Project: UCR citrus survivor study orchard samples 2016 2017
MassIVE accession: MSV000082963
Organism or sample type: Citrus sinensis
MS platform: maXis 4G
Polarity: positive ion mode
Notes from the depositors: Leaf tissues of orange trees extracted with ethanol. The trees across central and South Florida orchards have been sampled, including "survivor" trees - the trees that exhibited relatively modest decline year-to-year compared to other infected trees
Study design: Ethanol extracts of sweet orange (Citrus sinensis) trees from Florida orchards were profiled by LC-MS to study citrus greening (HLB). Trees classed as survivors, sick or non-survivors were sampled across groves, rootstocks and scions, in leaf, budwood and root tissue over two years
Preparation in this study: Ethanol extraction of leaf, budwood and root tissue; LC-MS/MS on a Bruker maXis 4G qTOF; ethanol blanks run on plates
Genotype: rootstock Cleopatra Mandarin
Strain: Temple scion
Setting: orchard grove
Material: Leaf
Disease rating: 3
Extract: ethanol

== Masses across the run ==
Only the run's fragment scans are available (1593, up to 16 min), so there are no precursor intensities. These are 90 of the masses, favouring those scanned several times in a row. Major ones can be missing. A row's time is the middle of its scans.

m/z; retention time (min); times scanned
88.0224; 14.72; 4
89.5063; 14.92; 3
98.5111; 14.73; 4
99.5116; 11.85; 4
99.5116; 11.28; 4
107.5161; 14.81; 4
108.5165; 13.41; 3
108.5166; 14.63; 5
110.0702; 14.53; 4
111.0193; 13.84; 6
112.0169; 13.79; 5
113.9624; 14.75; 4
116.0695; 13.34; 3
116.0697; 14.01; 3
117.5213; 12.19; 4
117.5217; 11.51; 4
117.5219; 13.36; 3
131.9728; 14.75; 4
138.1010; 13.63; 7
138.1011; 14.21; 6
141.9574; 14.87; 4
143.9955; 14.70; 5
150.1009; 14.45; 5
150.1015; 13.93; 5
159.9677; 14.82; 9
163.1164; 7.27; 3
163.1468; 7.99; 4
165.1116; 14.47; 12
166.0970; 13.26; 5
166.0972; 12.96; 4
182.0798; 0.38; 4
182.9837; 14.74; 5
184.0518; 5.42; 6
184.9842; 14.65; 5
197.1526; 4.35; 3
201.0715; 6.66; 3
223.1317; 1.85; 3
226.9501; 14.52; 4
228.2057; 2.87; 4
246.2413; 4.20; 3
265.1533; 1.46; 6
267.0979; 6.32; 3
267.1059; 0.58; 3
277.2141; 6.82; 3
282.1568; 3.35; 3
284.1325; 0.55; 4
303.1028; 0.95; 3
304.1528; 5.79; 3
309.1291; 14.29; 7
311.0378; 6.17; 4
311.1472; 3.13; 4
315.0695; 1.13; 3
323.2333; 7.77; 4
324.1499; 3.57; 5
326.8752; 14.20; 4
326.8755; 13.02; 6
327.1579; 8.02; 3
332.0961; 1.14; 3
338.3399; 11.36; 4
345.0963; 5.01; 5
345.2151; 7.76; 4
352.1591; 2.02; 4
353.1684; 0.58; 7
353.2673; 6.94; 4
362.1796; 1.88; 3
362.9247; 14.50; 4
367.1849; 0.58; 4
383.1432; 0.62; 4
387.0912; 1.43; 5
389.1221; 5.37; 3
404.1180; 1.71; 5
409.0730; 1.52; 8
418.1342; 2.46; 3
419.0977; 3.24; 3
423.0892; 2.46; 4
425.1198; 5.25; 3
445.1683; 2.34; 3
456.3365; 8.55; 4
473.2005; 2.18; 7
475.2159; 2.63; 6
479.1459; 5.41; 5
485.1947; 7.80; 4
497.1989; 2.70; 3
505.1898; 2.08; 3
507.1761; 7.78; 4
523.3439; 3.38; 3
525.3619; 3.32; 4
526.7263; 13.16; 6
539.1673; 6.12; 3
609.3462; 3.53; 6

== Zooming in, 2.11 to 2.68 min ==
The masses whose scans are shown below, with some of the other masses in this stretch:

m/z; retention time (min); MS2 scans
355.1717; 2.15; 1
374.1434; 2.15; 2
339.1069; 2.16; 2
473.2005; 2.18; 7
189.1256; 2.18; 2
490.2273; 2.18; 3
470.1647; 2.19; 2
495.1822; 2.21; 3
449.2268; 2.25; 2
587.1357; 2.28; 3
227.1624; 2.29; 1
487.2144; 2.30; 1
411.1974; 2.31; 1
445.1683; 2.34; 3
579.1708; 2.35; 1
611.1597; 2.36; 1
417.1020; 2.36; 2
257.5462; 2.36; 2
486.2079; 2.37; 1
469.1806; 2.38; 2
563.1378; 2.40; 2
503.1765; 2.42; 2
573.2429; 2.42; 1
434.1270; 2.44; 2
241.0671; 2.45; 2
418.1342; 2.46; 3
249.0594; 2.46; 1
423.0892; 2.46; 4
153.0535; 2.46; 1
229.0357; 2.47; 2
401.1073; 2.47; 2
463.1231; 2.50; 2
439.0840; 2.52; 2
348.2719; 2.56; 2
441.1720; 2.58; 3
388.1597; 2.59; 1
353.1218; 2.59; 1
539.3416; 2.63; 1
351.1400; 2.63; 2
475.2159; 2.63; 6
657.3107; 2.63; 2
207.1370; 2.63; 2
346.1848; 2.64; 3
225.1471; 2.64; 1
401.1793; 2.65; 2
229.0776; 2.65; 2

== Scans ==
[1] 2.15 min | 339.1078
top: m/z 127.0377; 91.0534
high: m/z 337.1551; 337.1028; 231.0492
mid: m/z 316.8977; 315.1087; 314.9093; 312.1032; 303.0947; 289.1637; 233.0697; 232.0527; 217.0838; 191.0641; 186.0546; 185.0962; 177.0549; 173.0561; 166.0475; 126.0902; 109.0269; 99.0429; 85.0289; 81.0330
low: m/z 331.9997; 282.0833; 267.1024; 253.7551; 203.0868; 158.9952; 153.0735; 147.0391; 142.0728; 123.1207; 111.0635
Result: The ion is C16H19O8+.
Peak assignments: 81.0330: C5H5O+; 85.0289: C4H5O2+; 91.0534: C7H7+; 99.0429: C5H7O2+; 109.0269: C6H5O2+; 127.0377: C6H7O3+; 177.0549: C10H9O3+; 185.0962: C13H13O+; 217.0838: C13H13O3+; 231.0492: C9H11O7+

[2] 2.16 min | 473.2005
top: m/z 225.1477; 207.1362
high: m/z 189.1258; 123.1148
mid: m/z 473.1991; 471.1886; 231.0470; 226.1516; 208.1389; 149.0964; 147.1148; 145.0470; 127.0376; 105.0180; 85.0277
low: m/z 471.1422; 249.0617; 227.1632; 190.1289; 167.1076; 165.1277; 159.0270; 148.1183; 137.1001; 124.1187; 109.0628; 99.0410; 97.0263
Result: C22H33O11+; most likely C22H32O11 as [M+H]+. No structure assigned.
Peak assignments: 85.0277: C4H5O2+; 105.0180: C3H5O4+; 127.0376: C6H7O3+; 149.0964: C10H13O+; 165.1277: C11H17O+; 167.1076: C10H15O2+; 189.1258: C13H17O+; 207.1362: C13H19O2+; 225.1477: C13H21O3+; 249.0617: C9H13O8+; 473.1991: C22H33O11+ (precursor)

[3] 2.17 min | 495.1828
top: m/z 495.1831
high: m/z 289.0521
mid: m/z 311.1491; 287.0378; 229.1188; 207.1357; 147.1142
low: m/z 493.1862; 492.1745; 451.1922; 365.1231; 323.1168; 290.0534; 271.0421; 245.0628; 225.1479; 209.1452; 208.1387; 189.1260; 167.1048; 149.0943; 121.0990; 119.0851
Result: Appears at about the same time as scan 2, and the two masses fit one molecule, C22H32O11, as [M+H]+ there and [M+Na]+ here. So this ion is probably C22H32NaO11+.
Peak assignments: 149.0943: C8H14NaO+; 207.1357: C11H20NaO2+; 225.1479: C13H21O3+; 229.1188: C13H18NaO2+; 245.0628: C8H14NaO7+; 289.0521: C9H14NaO9+; 311.1491: C16H23O6+; 451.1922: C21H32NaO9+ (CO2 lost); 495.1831: C22H32NaO11+ (precursor)

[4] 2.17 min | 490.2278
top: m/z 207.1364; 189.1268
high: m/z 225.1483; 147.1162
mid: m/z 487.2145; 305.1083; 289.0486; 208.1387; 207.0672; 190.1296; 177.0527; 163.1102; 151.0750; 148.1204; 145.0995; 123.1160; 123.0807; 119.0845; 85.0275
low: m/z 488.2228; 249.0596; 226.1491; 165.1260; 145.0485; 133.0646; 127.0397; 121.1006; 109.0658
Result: Elutes with scan 2, and the two masses fit one molecule, C22H32O11, as [M+H]+ there and [M+NH4]+ here. So this ion is probably C22H36NO11+.
Peak assignments: 85.0275: C4H5O2+; 109.0658: C7H9O+; 119.0845: C9H11+; 121.1006: C9H13+; 123.0807: C8H11O+; 123.1160: C9H15+; 145.0485: C6H9O4+; 147.1162: C11H15+; 151.0750: C9H11O2+; 163.1102: C11H15O+; 165.1260: C11H17O+; 189.1268: C13H17O+; 207.1364: C13H19O2+; 225.1483: C13H21O3+; 249.0596: C9H13O8+; 305.1083: C9H21O11+

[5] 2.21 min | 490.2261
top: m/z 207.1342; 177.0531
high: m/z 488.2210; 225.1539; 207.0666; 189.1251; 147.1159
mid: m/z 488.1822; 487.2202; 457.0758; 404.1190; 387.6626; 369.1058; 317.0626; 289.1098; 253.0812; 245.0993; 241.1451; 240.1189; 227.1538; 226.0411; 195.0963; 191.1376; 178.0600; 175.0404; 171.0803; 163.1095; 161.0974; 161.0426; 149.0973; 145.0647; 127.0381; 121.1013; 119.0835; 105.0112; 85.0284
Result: Appears at about the same time as scan 2, and the two masses fit one molecule, C22H32O11, as [M+H]+ there and [M+NH4]+ here. That would make the ion C22H36NO11+.

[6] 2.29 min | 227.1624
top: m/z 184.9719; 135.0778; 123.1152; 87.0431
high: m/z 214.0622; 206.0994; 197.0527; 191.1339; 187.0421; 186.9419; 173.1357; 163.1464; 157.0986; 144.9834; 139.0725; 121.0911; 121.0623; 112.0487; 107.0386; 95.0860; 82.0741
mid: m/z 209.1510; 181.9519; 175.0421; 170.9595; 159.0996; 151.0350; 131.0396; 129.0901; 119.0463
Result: The ion is C13H23O3+. A better scan would help confirm this. Some main peaks are unassigned, so the spectrum may be mixed.

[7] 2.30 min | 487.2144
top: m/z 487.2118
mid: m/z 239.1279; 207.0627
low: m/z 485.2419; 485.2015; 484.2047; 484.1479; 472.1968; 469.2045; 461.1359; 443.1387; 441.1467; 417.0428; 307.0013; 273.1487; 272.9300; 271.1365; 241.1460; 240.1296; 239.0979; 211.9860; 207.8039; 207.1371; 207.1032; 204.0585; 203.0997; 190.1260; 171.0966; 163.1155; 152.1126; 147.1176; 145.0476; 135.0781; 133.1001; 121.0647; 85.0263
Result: Candidate ion formulas, none certain: C25H29F2N4O4+, score 0.17. Precursor loses H2O to 469.2045. Fragments with one fitting formula: 147.1176 C11H15+.

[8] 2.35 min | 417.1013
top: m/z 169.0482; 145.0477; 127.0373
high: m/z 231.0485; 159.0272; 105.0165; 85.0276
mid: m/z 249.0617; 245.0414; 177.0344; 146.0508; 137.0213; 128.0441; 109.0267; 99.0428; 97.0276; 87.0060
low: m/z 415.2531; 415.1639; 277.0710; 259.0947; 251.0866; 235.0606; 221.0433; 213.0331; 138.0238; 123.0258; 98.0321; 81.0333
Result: Ion formula probably C17H21O12+. A better scan would help confirm this. Some main peaks are unassigned, so the spectrum may be mixed.

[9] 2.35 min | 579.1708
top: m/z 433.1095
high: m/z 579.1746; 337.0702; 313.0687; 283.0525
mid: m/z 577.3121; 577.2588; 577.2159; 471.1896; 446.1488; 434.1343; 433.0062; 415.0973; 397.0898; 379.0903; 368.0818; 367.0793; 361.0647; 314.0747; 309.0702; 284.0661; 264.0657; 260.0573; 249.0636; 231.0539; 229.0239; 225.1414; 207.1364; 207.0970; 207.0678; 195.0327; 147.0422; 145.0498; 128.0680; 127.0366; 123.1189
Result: [M+H]+ of C27H30O14: Vitexin-2''-O-rhamnoside, CC1OC(OC2C(c3c(O)cc(O)c4c(=O)cc(-c5ccc(O)cc5)oc34)OC(CO)C(O)C2O)C(O)C(O)C1O, or an isomer much like it.
Structure candidates for C27H30O14 [M+H]+, most likely first: Vitexin-2''-O-rhamnoside, CC1OC(OC2C(c3c(O)cc(O)c4c(=O)cc(-c5ccc(O)cc5)oc34)OC(CO)C(O)C2O)C(O)C(O)C1O (0.27); CC1OC(OC2C(c3cc(-c4cc(=O)c5c(O)cc(O)cc5o4)ccc3O)OC(CO)C(O)C2O)C(O)C(O)C1O (0.03); other (0.70)
Peak assignments: 145.0498: C6H9O4+; 207.1364: C13H19O2+; 313.0687: C17H13O6+; 337.0702: C19H13O6+; 367.0793: C20H15O7+; 397.0898: C21H17O8+; 433.1095: C21H21O10+; 579.1746: C27H31O14+ (precursor)

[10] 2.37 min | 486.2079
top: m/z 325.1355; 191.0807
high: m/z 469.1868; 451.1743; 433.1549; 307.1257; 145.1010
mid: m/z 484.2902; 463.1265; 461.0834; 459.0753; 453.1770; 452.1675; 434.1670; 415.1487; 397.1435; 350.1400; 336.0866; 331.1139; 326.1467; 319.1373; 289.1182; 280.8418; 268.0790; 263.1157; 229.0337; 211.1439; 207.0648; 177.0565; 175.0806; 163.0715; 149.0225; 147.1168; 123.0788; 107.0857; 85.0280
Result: Fragments with one fitting formula: 147.1168 C11H15+, 145.1010 C11H13+, 107.0857 C8H11+.

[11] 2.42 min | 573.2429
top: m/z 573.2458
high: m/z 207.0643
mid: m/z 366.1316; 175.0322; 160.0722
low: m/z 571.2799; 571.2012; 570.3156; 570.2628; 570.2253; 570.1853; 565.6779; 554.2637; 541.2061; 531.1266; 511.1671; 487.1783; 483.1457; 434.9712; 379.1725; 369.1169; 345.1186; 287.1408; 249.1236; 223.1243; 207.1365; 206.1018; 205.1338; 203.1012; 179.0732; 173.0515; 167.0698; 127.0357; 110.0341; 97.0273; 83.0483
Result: Ion formula probably C29H37N2O10+. A better scan would help confirm this.
Peak assignments: 83.0483: C5H7O+; 97.0273: C5H5O2+; 167.0698: C9H11O3+; 203.1012: C8H15N2O4+; 205.1338: C12H17N2O+; 206.1018: C8H16NO5+; 207.0643: C11H11O4+; 207.1365: C13H19O2+; 223.1243: C15H15N2+; 249.1236: C13H17N2O3+; 345.1186: C15H21O9+; 366.1316: C21H20NO5+; 369.1169: C17H21O9+; 511.1671: C26H27N2O9+; 573.2458: C29H37N2O10+ (precursor)

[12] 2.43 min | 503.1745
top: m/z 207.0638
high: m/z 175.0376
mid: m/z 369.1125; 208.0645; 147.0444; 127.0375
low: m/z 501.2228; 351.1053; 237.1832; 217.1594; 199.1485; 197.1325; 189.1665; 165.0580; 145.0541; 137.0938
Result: C22H31O13+; most likely C22H30O13 as [M+H]+. No structure assigned.
Peak assignments: 127.0375: C6H7O3+; 147.0444: C9H7O2+; 175.0376: C10H7O3+; 207.0638: C11H11O4+

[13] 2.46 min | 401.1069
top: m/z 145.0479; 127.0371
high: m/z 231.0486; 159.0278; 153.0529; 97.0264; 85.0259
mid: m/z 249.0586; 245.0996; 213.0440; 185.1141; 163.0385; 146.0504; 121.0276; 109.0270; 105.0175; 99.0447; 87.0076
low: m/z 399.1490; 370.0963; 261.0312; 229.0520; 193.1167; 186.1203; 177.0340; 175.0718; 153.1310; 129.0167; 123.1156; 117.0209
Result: C17H21O11+; most likely C17H20O11 as [M+H]+. No structure assigned. Class: Organooxygen compounds.
Structure candidates for C17H20O11 [M+H]+, most likely first: COC(=O)c1ccccc1OC1OC(COC(=O)CC(=O)O)C(O)C(O)C1O (in silico) (0.18); other (0.82)
Peak assignments: 87.0076: C3H3O3+; 99.0447: C5H7O2+; 105.0175: C3H5O4+; 109.0270: C6H5O2+; 121.0276: C7H5O2+; 129.0167: C5H5O4+; 145.0479: C6H9O4+; 159.0278: C6H7O5+; 163.0385: C9H7O3+; 231.0486: C9H11O7+; 245.0996: C11H17O6+; 249.0586: C9H13O8+

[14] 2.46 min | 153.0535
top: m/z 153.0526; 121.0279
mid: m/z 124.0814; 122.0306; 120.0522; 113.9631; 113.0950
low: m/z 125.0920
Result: Candidate ion formulas, none certain: C8H9O3+, score 0.16. Precursor loses CH4O to 121.0279.

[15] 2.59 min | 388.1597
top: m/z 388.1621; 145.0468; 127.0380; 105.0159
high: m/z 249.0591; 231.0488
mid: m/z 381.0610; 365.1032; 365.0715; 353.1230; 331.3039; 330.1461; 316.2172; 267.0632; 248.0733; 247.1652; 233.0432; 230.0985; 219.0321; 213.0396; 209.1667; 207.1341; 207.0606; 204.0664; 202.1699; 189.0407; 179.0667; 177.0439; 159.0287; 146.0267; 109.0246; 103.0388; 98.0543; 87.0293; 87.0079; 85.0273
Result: The ion is C17H26NO9+.

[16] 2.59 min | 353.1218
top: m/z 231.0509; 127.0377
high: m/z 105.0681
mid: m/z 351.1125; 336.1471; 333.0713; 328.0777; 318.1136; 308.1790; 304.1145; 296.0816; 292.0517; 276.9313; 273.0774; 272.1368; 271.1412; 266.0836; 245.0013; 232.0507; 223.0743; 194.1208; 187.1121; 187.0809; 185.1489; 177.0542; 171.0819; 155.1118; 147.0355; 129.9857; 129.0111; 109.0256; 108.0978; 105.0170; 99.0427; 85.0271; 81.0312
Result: Ion formula probably C17H21O8+.
Peak assignments: 85.0271: C4H5O2+; 99.0427: C5H7O2+; 105.0170: C3H5O4+; 127.0377: C6H7O3+; 177.0542: C10H9O3+; 187.1121: C13H15O+; 223.0743: C15H11O2+; 231.0509: C9H11O7+; 273.0774: C15H13O5+

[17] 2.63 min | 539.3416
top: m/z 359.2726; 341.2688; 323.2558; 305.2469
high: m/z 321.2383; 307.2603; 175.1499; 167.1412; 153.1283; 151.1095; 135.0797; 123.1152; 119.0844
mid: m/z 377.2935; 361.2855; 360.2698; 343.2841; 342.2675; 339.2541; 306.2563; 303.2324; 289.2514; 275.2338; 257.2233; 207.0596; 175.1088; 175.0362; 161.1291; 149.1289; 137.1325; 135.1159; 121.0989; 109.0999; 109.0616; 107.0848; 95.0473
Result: Fragments with one fitting formula: 153.1283 C10H17O+, 137.1325 C10H17+.

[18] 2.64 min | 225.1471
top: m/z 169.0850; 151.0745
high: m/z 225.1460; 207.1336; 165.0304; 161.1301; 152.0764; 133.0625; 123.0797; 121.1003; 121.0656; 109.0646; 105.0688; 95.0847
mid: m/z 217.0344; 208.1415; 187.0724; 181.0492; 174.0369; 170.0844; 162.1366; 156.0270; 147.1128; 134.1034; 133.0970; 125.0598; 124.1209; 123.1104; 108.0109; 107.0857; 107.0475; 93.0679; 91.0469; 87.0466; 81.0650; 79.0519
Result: The ion is C13H21O3+.
Peak assignments: 95.0847: C7H11+; 105.0688: C8H9+; 107.0857: C8H11+; 109.0646: C7H9O+; 121.0656: C8H9O+; 121.1003: C9H13+; 123.0797: C8H11O+; 125.0598: C7H9O2+; 151.0745: C9H11O2+ (C4H10O lost); 169.0850: C9H13O3+ (C4H8 lost); 225.1460: C13H21O3+ (precursor)

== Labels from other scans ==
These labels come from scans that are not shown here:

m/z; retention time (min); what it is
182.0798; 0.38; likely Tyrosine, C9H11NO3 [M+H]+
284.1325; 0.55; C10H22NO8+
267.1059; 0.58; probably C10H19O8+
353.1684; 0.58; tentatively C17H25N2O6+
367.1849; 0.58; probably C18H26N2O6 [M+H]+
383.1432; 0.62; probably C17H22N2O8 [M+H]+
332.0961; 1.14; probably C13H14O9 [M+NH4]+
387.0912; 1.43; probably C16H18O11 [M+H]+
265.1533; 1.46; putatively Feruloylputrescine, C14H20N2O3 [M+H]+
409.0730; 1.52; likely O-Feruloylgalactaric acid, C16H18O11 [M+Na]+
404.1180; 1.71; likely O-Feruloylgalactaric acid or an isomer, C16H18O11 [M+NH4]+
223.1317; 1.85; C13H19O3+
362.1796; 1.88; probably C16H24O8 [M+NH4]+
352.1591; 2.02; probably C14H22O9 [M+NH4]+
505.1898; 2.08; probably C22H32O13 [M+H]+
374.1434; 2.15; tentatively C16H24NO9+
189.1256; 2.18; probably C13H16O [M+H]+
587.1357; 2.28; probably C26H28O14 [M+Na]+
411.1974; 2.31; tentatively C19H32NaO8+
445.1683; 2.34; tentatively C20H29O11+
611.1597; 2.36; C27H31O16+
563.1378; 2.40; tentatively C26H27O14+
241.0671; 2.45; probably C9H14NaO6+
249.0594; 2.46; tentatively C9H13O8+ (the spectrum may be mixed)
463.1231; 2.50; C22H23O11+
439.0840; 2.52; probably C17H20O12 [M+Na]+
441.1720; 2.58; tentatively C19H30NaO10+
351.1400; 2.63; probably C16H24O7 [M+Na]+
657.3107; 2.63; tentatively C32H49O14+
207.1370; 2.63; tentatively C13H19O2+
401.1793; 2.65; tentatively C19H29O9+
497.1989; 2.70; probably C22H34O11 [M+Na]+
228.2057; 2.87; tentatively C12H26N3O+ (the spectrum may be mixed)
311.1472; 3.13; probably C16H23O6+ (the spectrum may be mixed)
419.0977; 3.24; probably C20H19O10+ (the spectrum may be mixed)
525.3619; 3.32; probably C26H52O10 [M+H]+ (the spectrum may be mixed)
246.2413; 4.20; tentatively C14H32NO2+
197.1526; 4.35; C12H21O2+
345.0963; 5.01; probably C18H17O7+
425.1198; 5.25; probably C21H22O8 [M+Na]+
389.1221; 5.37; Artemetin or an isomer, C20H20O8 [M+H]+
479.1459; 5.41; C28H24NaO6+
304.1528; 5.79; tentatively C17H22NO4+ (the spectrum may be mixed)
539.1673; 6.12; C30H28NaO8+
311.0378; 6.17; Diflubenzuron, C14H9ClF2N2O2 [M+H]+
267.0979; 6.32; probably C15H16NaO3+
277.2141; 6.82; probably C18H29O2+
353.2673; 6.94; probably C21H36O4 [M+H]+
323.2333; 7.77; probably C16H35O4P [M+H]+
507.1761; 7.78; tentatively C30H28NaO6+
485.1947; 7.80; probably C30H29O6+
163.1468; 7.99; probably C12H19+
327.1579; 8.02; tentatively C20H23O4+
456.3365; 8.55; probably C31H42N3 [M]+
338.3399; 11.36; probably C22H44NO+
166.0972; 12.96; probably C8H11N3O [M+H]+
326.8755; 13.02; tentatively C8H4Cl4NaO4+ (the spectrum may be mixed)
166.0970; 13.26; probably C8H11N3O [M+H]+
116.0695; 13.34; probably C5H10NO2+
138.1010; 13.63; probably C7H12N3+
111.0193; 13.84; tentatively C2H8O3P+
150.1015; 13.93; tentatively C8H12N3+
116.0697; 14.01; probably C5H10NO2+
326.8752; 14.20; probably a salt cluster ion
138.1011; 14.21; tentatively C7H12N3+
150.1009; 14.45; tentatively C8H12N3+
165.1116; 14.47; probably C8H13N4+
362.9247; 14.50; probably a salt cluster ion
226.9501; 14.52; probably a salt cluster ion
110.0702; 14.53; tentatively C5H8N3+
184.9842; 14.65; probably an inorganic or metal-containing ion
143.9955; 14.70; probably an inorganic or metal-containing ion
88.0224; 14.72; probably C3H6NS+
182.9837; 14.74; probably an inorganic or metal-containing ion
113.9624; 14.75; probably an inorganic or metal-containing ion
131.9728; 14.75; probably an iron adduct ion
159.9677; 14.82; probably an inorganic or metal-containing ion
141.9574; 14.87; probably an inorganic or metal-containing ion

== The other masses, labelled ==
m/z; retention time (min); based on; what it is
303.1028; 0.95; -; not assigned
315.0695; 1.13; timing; probably [M+H]+ of the molecule that gives 332.0961 (C13H14O9)
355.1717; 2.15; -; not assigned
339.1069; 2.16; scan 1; C16H19O8+
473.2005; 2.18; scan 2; probably C22H32O11 [M+H]+
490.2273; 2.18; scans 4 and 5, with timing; probably [M+NH4]+ of the molecule that gives 473.2005 (C22H32O11)
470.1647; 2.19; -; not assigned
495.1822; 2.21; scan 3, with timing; probably [M+Na]+ of the molecule that gives 473.2005 (C22H32O11)
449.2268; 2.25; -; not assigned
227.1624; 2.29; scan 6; probably C13H23O3+ (the spectrum may be mixed)
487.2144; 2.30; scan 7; not assigned
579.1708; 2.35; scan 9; Vitexin-2''-O-rhamnoside or an isomer, C27H30O14 [M+H]+
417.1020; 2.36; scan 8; tentatively C17H21O12+ (the spectrum may be mixed)
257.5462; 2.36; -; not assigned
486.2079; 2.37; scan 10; not assigned
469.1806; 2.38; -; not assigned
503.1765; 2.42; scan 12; probably C22H30O13 [M+H]+
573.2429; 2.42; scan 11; tentatively C29H37N2O10+
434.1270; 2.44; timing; probably [M+NH4]+ of the molecule that gives 439.0840 (C17H20O12)
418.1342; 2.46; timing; probably [M+NH4]+ of the molecule that gives 401.1073 (C17H20O11)
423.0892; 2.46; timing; probably [M+Na]+ of the molecule that gives 401.1073 (C17H20O11)
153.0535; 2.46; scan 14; not assigned
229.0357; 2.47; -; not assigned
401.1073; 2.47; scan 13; probably C17H20O11 [M+H]+
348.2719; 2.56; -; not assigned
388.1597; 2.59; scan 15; probably C17H26NO9+
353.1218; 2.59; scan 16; tentatively C17H21O8+
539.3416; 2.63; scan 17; not assigned
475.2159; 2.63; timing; probably [M+H]+ of the molecule that gives 497.1989 (C22H34O11)
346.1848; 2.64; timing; probably [M+NH4]+ of the molecule that gives 351.1400 (C16H24O7)
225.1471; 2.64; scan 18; C13H21O3+
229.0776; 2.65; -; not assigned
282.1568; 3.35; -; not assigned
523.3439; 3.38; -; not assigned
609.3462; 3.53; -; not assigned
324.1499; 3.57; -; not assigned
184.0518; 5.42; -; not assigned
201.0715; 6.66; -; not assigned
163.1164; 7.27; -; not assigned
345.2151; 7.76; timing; probably [M+Na]+ of the molecule that gives 323.2333 (C16H35O4P)
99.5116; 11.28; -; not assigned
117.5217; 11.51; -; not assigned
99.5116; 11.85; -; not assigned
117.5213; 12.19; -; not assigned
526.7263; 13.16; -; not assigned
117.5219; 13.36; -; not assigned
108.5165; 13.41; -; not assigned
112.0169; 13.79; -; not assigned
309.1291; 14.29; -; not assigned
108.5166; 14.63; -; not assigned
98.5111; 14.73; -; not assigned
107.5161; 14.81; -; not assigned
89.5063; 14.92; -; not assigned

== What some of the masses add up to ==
- At 1.14 min, 2 masses probably come from one molecule, C13H14O9: 332.0961 [M+NH4]+ and 315.0695 [M+H]+.
- At 2.18 min, 3 masses probably come from one molecule, C22H32O11: 473.2005 [M+H]+, 495.1822 [M+Na]+ and 490.2273 [M+NH4]+.
- At 2.47 min, 3 masses probably come from one molecule, C17H20O11: 401.1073 [M+H]+, 423.0892 [M+Na]+ and 418.1342 [M+NH4]+.
- At 2.52 min, 2 masses probably come from one molecule, C17H20O12: 439.0840 [M+Na]+ and 434.1270 [M+NH4]+.
- At 2.63 min, 2 masses probably come from one molecule, C16H24O7: 351.1400 [M+Na]+ and 346.1848 [M+NH4]+.
- At 2.70 min, 2 masses probably come from one molecule, C22H34O11: 497.1989 [M+Na]+ and 475.2159 [M+H]+.
- At 7.77 min, 2 masses probably come from one molecule, C16H35O4P: 323.2333 [M+H]+ and 345.2151 [M+Na]+.